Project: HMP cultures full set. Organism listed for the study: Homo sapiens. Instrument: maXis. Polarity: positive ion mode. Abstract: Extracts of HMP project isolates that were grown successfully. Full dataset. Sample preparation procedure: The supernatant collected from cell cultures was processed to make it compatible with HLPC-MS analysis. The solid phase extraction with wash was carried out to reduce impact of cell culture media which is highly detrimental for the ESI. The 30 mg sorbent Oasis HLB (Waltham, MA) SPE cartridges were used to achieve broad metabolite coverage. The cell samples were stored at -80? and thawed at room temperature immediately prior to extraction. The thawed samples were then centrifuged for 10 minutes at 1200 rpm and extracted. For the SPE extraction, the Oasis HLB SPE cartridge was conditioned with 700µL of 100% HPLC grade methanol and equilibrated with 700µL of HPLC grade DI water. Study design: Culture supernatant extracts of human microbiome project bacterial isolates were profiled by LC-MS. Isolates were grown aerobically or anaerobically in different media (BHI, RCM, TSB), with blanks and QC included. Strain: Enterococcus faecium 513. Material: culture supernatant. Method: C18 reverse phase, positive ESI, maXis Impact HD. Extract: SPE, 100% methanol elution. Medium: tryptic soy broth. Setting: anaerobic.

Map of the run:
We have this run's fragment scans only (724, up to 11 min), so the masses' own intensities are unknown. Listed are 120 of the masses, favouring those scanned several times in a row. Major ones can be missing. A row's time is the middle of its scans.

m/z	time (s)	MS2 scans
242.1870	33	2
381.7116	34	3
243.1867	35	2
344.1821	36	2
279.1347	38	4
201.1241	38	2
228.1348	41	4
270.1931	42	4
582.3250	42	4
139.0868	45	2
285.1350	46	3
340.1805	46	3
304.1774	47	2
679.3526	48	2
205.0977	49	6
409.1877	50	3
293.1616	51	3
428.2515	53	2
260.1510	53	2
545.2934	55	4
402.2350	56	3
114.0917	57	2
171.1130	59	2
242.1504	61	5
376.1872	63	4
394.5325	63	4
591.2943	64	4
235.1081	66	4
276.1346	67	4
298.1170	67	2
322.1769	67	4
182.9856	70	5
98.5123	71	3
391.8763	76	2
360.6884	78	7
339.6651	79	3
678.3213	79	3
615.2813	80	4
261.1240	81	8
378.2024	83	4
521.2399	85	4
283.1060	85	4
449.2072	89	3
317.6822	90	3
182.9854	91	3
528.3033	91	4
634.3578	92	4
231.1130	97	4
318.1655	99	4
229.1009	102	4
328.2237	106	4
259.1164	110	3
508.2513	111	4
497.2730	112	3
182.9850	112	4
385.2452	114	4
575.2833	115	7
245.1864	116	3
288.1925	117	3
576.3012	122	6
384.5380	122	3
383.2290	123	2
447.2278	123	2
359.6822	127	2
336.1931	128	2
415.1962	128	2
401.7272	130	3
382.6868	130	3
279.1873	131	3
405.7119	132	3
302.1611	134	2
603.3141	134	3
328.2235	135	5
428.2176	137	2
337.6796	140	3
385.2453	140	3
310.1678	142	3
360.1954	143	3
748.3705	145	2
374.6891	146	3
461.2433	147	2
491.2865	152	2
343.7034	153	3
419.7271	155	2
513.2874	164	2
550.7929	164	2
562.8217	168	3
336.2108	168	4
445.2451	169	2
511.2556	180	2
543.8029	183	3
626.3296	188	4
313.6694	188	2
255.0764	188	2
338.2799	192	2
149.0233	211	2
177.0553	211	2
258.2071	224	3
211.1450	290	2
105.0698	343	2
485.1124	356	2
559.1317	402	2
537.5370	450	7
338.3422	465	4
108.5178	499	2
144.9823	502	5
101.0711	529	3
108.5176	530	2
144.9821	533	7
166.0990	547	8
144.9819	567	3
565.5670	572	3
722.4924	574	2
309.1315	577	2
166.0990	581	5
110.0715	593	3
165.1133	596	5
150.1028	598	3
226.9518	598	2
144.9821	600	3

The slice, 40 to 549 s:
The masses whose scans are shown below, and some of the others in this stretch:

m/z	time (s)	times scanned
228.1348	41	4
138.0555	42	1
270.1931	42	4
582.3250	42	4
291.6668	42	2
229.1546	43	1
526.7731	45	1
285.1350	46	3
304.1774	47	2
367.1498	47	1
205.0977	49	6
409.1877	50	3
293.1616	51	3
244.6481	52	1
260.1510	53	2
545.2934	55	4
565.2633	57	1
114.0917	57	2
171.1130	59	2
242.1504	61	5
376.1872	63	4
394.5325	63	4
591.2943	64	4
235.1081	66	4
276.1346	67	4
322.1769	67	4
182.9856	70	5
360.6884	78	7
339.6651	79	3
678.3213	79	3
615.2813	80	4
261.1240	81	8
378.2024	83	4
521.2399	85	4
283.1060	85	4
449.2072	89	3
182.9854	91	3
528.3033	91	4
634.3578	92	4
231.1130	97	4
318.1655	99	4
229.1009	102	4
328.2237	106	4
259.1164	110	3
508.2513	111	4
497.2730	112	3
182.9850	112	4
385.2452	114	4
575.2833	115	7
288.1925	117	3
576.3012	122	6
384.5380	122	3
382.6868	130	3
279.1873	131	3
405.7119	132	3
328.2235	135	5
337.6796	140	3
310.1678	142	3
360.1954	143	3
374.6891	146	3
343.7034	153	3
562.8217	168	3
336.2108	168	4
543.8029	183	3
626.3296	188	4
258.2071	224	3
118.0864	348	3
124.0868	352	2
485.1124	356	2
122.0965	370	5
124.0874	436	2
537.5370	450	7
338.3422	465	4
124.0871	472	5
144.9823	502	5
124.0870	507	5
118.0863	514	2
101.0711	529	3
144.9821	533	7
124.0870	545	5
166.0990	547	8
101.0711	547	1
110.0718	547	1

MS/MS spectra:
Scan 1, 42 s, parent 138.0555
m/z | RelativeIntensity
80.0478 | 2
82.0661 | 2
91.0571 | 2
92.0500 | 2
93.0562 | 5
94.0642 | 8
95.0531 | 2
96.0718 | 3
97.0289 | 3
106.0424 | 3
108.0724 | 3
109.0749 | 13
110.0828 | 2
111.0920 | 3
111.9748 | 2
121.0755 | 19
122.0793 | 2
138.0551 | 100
Ion formula C7H8NO2+; adduct and structure open.

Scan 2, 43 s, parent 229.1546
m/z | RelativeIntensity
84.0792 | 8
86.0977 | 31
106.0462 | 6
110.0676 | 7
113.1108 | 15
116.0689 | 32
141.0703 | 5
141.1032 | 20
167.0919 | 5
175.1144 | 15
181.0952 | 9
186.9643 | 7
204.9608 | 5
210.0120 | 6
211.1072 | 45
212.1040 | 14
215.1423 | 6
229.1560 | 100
Ion formula C11H21N2O3+; adduct and structure open. This scan alone may not settle the call.

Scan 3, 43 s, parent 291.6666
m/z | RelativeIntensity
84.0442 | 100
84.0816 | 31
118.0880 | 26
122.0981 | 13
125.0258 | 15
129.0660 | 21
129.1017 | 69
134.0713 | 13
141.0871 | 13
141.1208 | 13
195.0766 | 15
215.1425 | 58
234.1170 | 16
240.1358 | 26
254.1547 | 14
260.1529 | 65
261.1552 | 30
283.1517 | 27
Low-mass fragments fit 84.0816 C5H10N+, 84.0442 C4H6NO+. Often a marker: 84.0816 (lysine or pipecolate immonium), 84.0442 (glutamate or glutamine fragment); isomers are possible. No formula scored well. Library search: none.

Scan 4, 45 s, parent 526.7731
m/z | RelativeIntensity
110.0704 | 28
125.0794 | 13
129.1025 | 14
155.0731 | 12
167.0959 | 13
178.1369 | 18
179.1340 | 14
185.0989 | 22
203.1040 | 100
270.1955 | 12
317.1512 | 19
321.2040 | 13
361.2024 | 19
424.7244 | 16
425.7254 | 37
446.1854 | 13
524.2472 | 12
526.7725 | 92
Low-mass fragments fit 129.1025 C6H13N2O+. No formula scored well. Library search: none.

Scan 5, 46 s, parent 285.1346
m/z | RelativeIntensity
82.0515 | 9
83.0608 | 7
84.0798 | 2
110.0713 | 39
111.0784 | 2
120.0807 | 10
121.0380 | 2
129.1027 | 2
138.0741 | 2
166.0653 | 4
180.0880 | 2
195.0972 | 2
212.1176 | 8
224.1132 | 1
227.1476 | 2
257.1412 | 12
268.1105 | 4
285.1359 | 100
Tentatively CYCLO(-HIS-PHE), O=C1NC(Cc2cnc[nH]2)C(=O)NC1Cc1ccccc1 or a related isomer (C15H16N4O2, [M+H]+). Estimated probability 0.68. Class: Carboxylic acids and derivatives.
Annotated peaks: m/z 285.1359 C15H17N4O2+ precursor; m/z 212.1176 C13H14N3+ (C2H3NO2 lost); m/z 166.0653 C12H8N+; m/z 120.0807 C8H10N+; m/z 110.0713 C5H8N3+; m/z 84.0798 C5H10N+; m/z 83.0608 C4H7N2+

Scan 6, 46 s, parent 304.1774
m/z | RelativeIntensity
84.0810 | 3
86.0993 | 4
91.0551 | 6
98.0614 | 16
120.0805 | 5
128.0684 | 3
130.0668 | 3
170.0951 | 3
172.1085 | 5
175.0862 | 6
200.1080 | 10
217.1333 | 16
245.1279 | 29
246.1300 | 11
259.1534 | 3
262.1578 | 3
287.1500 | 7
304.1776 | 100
[M+H]+ of C15H21N5O2; probably N=C(N)NCCCC1NC(=O)C(Cc2ccccc2)NC1=O or a near isomer. Estimated probability 0.75. Class: Carboxylic acids and derivatives.
Annotated peaks: m/z 304.1776 C15H22N5O2+ precursor; m/z 287.1500 C15H19N4O2+ (NH3 lost); m/z 259.1534 C14H19N4O+ (CH3NO lost); m/z 245.1279 C14H17N2O2+ (CH5N3 lost); m/z 217.1333 C13H17N2O+ (C2H5N3O lost); m/z 175.0862 C10H11N2O+; m/z 172.1085 C7H14N3O2+; m/z 170.0951 C12H12N+; m/z 120.0805 C8H10N+; m/z 91.0551 C7H7+; m/z 84.0810 C5H10N+

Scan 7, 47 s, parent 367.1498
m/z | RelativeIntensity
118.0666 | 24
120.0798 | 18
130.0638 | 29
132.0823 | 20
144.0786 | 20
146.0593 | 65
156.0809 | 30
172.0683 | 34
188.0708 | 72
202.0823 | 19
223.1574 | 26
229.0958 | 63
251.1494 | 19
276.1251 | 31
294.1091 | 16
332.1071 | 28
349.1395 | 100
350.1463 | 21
Tentatively 1-beta-D-Glucopyranosyl-L-tryptophan, NC(Cc1cn(C2OC(CO)C(O)C(O)C2O)c2ccccc12)C(=O)O or a related isomer (C17H22N2O7, [M+H]+). Estimated probability 0.65.
Annotated peaks: m/z 350.1463 C17H22N2O6+•; m/z 349.1395 C17H21N2O6+ (H2O lost); m/z 294.1091 C15H18O6+•; m/z 229.0958 C13H13N2O2+; m/z 223.1574 C13H21NO2+•; m/z 188.0708 C11H10NO2+; m/z 156.0809 C11H10N+; m/z 146.0593 C9H8NO+; m/z 130.0638 C9H8N+; m/z 120.0798 C8H10N+
Possible structures for C17H22N2O7 [M+H]+ (probability): 1-beta-D-Glucopyranosyl-L-tryptophan, NC(Cc1cn(C2OC(CO)C(O)C(O)C2O)c2ccccc12)C(=O)O 0.16; Tryptophan 2-C-mannoside, NC(Cc1c(C2OC(CO)C(O)C(O)C2O)[nH]c2ccccc12)C(=O)O 0.04; other 0.80

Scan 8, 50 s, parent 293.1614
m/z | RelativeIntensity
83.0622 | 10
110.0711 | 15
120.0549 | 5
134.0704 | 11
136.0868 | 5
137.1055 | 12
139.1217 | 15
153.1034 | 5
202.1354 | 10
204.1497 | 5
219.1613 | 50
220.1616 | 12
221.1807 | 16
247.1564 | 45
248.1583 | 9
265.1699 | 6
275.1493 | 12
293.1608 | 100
Ion formula C14H21N4O3+; adduct and structure open.

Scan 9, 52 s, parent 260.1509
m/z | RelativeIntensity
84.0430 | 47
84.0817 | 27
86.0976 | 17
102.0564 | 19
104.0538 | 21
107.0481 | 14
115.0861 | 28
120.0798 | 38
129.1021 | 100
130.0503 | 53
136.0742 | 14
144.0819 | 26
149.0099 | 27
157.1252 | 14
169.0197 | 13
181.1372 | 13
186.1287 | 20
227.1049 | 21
Low-mass fragments fit 115.0861 C5H11N2O+, 84.0817 C5H10N+. Often a marker: 84.0817 (lysine or pipecolate immonium); isomers are possible. No formula scored well. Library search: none.

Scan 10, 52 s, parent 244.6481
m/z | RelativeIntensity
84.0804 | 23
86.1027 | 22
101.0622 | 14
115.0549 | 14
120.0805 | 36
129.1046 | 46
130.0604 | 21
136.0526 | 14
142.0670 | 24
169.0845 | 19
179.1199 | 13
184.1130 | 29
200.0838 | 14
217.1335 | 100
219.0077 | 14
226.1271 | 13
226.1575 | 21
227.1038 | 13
No formula scored well. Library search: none.

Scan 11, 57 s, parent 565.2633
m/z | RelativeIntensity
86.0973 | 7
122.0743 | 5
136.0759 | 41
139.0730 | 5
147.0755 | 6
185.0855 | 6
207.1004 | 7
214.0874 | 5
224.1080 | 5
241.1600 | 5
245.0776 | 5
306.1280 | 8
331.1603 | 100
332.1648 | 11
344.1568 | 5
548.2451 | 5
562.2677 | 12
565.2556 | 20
C25H37N6O9+; most likely C25H36N6O9 as [M+H]+. No structure assigned. Estimated probability 0.87. Class: Polypeptides. This scan alone may not settle the call.
Annotated peaks: m/z 565.2556 C25H37N6O9+ precursor; m/z 331.1603 C13H23N4O6+; m/z 241.1600 C6H21N6O4+; m/z 224.1080 C15H14NO+; m/z 207.1004 C12H15O3+; m/z 147.0755 C5H11N2O3+; m/z 136.0759 C8H10NO+; m/z 86.0973 C5H12N+
Possible structures for C25H36N6O9 [M+H]+ (probability): CC(N)C(=O)NC(Cc1ccc(O)cc1)C(=O)N1CCCC1C(=O)NC(CO)C(=O)NCC(=O)NC(C)C(=O)O (in silico) 0.08; CC(NC(=O)CNC(=O)C(CO)NC(=O)C1CCCN1C(=O)C(C)NC(=O)C(N)Cc1ccc(O)cc1)C(=O)O (in silico) 0.03; other 0.89

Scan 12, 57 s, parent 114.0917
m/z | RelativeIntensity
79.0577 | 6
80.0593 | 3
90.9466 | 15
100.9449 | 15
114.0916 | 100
Ion formula probably C6H12NO+.

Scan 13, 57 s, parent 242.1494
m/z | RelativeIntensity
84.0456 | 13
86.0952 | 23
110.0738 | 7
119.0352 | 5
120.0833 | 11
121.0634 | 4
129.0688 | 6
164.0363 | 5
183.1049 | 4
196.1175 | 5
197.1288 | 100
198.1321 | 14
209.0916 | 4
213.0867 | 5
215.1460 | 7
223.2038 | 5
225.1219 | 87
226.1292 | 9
C11H20N3O3+; most likely C11H19N3O3 as [M+H]+. No structure assigned. Estimated probability 0.79. Class: Carboxylic acids and derivatives.
Annotated peaks: m/z 225.1219 C11H17N2O3+ (NH3 lost); m/z 197.1288 C10H17N2O2+ (CH3NO lost); m/z 129.0688 C10H9+; m/z 86.0952 C5H12N+
Possible structures for C11H19N3O3 [M+H]+ (probability): CC(C)CC1NC(=O)C(CCC(N)=O)NC1=O 0.51; 3-(5-butan-2-yl-3,6-dioxopiperazin-2-yl)propanamide, CCC(C)C1NC(=O)C(CCC(N)=O)NC1=O (in silico) 0.04; other 0.45

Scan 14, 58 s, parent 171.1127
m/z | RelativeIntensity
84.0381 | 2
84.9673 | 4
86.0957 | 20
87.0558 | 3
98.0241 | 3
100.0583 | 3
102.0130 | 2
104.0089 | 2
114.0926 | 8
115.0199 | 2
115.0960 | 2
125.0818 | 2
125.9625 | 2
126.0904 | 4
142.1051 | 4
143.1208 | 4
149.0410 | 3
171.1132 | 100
Ion formula C8H15N2O2+; adduct and structure open.

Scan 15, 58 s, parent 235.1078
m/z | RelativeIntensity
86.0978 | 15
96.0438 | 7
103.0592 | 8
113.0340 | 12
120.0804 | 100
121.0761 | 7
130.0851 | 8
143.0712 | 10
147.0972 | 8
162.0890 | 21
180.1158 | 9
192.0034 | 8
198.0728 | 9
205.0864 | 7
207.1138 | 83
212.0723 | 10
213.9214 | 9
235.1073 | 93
C12H15N2O3+; most likely C12H14N2O3 as [M+H]+. No structure assigned.

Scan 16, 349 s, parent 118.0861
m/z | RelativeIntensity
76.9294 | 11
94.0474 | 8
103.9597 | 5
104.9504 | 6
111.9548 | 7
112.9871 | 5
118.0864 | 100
Ion formula probably C5H12NO2+.

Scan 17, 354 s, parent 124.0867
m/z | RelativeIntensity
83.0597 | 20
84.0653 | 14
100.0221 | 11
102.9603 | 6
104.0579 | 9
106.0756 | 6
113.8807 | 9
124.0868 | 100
Ion formula C6H10N3+; adduct and structure open.

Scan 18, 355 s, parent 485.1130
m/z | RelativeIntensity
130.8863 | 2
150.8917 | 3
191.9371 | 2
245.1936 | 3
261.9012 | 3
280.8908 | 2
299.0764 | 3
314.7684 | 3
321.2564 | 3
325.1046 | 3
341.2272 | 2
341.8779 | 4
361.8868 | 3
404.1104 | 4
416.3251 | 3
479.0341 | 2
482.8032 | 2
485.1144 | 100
Ion formula probably C23H21F3N2NaO3S+. Another ion of the same compound would help confirm this.

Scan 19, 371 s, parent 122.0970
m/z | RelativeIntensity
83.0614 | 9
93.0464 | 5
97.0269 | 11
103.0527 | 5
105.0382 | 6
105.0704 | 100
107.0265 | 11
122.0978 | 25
Ion formula C8H12N+; adduct and structure open. This scan alone may not settle the call. Estimated probability 0.96.
Annotated peaks: m/z 105.0704 C8H9+ (NH3 lost)

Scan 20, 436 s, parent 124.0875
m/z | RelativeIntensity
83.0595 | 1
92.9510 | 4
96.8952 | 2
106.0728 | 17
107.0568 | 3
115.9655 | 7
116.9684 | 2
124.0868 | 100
Ion formula C6H10N3+; adduct and structure open. This scan alone may not settle the call.

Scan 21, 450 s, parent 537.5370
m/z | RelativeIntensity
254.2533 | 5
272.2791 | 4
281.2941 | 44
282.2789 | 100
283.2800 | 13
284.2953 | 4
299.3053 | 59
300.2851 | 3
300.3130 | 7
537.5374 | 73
Tentatively N-[2-(hexadecanoylamino)ethyl]hexadecanamide, CCCCCCCCCCCCCCCC(=O)NCCNC(=O)CCCCCCCCCCCCCCC or a related isomer (C34H68N2O2, [M+H]+). Estimated probability 0.65. Class: Fatty Acyls.
Annotated peaks: m/z 537.5374 C34H69N2O2+ precursor; m/z 299.3053 C18H39N2O+; m/z 284.2953 C18H38NO+; m/z 282.2789 C18H36NO+; m/z 281.2941 C18H37N2+

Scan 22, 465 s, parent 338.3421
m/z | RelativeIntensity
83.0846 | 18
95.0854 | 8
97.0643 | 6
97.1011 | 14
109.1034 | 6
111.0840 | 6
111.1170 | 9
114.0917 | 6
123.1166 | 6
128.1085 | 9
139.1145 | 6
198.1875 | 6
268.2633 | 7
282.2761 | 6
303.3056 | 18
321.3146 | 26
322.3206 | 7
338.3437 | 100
C22H44NO+; most likely C22H43NO as [M+H]+. No structure assigned. Estimated probability 0.94.
Annotated peaks: m/z 338.3437 C22H44NO+ precursor; m/z 321.3146 C22H41O+ (NH3 lost); m/z 303.3056 C22H39+ (H2O + NH3 lost); m/z 268.2633 C17H34NO+ (C5H10 lost); m/z 123.1166 C9H15+; m/z 114.0917 C6H12NO+; m/z 111.1170 C8H15+; m/z 97.1011 C7H13+; m/z 97.0643 C6H9O+; m/z 95.0854 C7H11+; m/z 83.0846 C6H11+

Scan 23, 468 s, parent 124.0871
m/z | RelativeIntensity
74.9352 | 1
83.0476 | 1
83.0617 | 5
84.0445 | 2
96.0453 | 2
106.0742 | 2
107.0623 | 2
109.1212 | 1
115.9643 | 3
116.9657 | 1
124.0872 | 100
Ion formula C6H10N3+; adduct and structure open.

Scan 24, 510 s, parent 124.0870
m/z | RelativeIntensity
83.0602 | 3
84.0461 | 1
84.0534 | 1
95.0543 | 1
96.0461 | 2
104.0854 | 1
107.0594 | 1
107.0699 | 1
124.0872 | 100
Ion formula C6H10N3+; adduct and structure open.

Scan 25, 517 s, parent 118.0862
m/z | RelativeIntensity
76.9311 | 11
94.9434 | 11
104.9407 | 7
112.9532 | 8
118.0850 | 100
Ion formula probably C5H12NO2+. This scan alone may not settle the call.

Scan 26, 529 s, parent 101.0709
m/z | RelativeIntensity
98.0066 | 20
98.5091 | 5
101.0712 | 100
Ion formula C4H9N2O+; adduct and structure open. This scan alone may not settle the call.

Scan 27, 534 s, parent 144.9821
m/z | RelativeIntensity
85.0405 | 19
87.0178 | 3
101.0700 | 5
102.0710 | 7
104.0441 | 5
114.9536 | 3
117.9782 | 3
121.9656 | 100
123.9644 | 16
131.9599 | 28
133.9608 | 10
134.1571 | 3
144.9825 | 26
Likely inorganic or metal-containing ion. Estimated probability 0.80.

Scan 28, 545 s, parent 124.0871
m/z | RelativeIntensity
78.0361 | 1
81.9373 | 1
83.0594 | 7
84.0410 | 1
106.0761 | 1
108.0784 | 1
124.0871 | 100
Ion formula C6H10N3+; adduct and structure open. This scan alone may not settle the call. Estimated probability 0.96.
Annotated peaks: m/z 124.0871 C6H10N3+ precursor; m/z 83.0594 C4H7N2+ (C2H3N lost)

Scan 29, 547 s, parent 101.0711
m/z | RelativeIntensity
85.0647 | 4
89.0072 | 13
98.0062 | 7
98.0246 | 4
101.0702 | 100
C4H9N2O+; most likely C4H8N2O as [M+H]+. No structure assigned.

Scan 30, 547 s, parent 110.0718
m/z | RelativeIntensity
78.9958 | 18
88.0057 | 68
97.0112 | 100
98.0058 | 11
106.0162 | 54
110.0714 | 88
C5H8N3+; most likely C5H7N3 as [M+H]+. No structure assigned. Much of the strong signal is not assigned to this ion.

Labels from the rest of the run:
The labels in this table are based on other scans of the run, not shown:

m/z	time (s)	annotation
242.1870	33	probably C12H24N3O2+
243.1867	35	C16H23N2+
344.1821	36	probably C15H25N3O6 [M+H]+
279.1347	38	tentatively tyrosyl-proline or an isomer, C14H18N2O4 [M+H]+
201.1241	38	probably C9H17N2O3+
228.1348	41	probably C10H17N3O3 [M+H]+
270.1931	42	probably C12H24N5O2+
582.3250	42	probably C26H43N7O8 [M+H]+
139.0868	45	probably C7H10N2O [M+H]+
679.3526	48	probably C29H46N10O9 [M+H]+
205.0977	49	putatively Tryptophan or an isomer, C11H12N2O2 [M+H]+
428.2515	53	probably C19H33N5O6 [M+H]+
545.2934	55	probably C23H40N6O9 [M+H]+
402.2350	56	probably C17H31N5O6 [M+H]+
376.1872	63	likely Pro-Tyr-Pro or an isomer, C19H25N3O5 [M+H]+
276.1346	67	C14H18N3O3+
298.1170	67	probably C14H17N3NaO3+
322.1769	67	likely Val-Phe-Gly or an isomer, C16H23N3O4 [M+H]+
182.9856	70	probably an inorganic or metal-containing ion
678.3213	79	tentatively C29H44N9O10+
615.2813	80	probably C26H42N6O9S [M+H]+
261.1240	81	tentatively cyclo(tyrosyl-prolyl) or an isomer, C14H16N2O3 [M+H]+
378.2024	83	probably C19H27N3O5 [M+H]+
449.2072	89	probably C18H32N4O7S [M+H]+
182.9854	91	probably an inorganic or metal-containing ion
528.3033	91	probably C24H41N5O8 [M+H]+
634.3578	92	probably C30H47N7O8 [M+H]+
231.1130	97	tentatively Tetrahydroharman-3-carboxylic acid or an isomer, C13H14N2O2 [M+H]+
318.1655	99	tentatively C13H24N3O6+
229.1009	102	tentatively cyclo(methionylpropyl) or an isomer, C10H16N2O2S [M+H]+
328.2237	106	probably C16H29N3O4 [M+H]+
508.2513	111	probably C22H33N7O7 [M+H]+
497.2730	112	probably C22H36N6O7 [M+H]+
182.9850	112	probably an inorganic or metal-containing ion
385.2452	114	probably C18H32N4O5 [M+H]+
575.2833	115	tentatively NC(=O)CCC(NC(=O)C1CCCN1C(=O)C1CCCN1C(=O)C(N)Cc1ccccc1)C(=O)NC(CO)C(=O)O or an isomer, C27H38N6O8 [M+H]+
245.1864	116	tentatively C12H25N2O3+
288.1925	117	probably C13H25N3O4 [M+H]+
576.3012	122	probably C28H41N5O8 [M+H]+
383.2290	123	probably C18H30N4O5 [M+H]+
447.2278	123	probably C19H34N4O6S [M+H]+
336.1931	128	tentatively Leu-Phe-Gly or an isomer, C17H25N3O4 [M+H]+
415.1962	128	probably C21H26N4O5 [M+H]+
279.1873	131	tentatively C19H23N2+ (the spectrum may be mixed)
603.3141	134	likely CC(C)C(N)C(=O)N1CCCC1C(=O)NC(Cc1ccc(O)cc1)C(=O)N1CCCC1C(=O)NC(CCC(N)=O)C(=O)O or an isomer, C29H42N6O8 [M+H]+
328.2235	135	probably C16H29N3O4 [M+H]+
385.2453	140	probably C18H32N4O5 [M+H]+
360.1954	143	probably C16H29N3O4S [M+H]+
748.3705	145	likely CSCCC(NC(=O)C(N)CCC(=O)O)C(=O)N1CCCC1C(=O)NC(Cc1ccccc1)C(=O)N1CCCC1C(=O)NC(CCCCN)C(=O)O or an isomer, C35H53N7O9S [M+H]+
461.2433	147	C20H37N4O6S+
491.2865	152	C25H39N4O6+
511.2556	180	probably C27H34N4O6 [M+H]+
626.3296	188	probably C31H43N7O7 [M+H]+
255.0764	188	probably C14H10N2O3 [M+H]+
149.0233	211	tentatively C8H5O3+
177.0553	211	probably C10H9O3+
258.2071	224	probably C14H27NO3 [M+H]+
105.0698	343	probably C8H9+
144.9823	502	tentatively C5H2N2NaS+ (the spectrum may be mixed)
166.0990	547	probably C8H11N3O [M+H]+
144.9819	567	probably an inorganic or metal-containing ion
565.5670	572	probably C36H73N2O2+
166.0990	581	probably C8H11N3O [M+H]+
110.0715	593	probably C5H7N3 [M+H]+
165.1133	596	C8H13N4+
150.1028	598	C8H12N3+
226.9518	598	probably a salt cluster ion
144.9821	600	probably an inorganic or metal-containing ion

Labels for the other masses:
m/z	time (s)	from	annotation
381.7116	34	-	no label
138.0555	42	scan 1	probably C7H8NO2+
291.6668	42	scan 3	no label
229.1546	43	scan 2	probably C11H21N2O3+
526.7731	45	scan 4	no label
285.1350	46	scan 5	tentatively CYCLO(-HIS-PHE) or an isomer, C15H16N4O2 [M+H]+
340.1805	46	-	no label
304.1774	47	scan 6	likely N=C(N)NCCCC1NC(=O)C(Cc2ccccc2)NC1=O or an isomer, C15H21N5O2 [M+H]+
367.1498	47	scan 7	tentatively 1-beta-D-Glucopyranosyl-L-tryptophan or an isomer, C17H22N2O7 [M+H]+
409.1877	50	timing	probably [2M+H]+ of the molecule that gives 205.0977 (putatively Tryptophan or an isomer)
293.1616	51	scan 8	probably C14H21N4O3+
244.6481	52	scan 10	no label
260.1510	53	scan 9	no label
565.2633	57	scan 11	probably C25H36N6O9 [M+H]+
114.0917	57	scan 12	tentatively C6H12NO+
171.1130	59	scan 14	probably C8H15N2O2+
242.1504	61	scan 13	probably C11H19N3O3 [M+H]+
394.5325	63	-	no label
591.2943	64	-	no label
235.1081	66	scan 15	probably C12H14N2O3 [M+H]+
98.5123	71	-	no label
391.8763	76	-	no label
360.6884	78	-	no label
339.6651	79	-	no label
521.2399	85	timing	probably [2M+H]+ of the molecule that gives 261.1240 (tentatively cyclo(tyrosyl-prolyl) or an isomer)
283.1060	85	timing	probably [M+Na]+ of the molecule that gives 261.1240 (tentatively cyclo(tyrosyl-prolyl) or an isomer)
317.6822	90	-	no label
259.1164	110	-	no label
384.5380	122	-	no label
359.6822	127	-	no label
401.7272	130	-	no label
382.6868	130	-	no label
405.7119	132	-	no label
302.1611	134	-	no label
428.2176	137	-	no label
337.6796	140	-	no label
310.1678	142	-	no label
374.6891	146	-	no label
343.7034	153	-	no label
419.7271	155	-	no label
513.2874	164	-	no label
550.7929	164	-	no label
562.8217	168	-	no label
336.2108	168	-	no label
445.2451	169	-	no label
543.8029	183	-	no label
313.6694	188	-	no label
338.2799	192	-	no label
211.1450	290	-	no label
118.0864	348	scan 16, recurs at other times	tentatively C5H12NO2+ (perhaps background, or a peak's tail)
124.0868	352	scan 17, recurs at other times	probably C6H10N3+ (perhaps background, or a peak's tail)
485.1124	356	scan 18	tentatively C23H21F3N2NaO3S+
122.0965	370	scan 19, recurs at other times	probably C8H12N+ (perhaps background, or a peak's tail)
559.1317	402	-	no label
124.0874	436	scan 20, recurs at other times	probably C6H10N3+ (perhaps background, or a peak's tail)
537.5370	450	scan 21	tentatively N-[2-(hexadecanoylamino)ethyl]hexadecanamide or an isomer, C34H68N2O2 [M+H]+, usually a lab contaminant
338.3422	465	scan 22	probably C22H43NO [M+H]+
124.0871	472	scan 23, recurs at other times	probably C6H10N3+ (perhaps background, or a peak's tail)
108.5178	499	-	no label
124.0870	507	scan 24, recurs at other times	probably C6H10N3+ (perhaps background, or a peak's tail)
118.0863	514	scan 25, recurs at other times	tentatively C5H12NO2+ (perhaps background, or a peak's tail)
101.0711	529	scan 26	probably C4H9N2O+
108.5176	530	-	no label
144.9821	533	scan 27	probably an inorganic or metal-containing ion
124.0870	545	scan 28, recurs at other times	probably C6H10N3+ (perhaps background, or a peak's tail)
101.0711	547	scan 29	probably C4H8N2O [M+H]+
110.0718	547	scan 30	probably C5H7N3 [M+H]+ (the spectrum may be mixed)
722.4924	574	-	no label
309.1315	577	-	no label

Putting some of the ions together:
- At 49 s, 2 masses probably come from one molecule, putatively Tryptophan or an isomer (C11H12N2O2): 205.0977 [M+H]+ and 409.1877 [2M+H]+.
- At 81 s, 3 masses probably come from one molecule, tentatively cyclo(tyrosyl-prolyl) or an isomer (C14H16N2O3): 261.1240 [M+H]+, 283.1060 [M+Na]+ and 521.2399 [2M+H]+.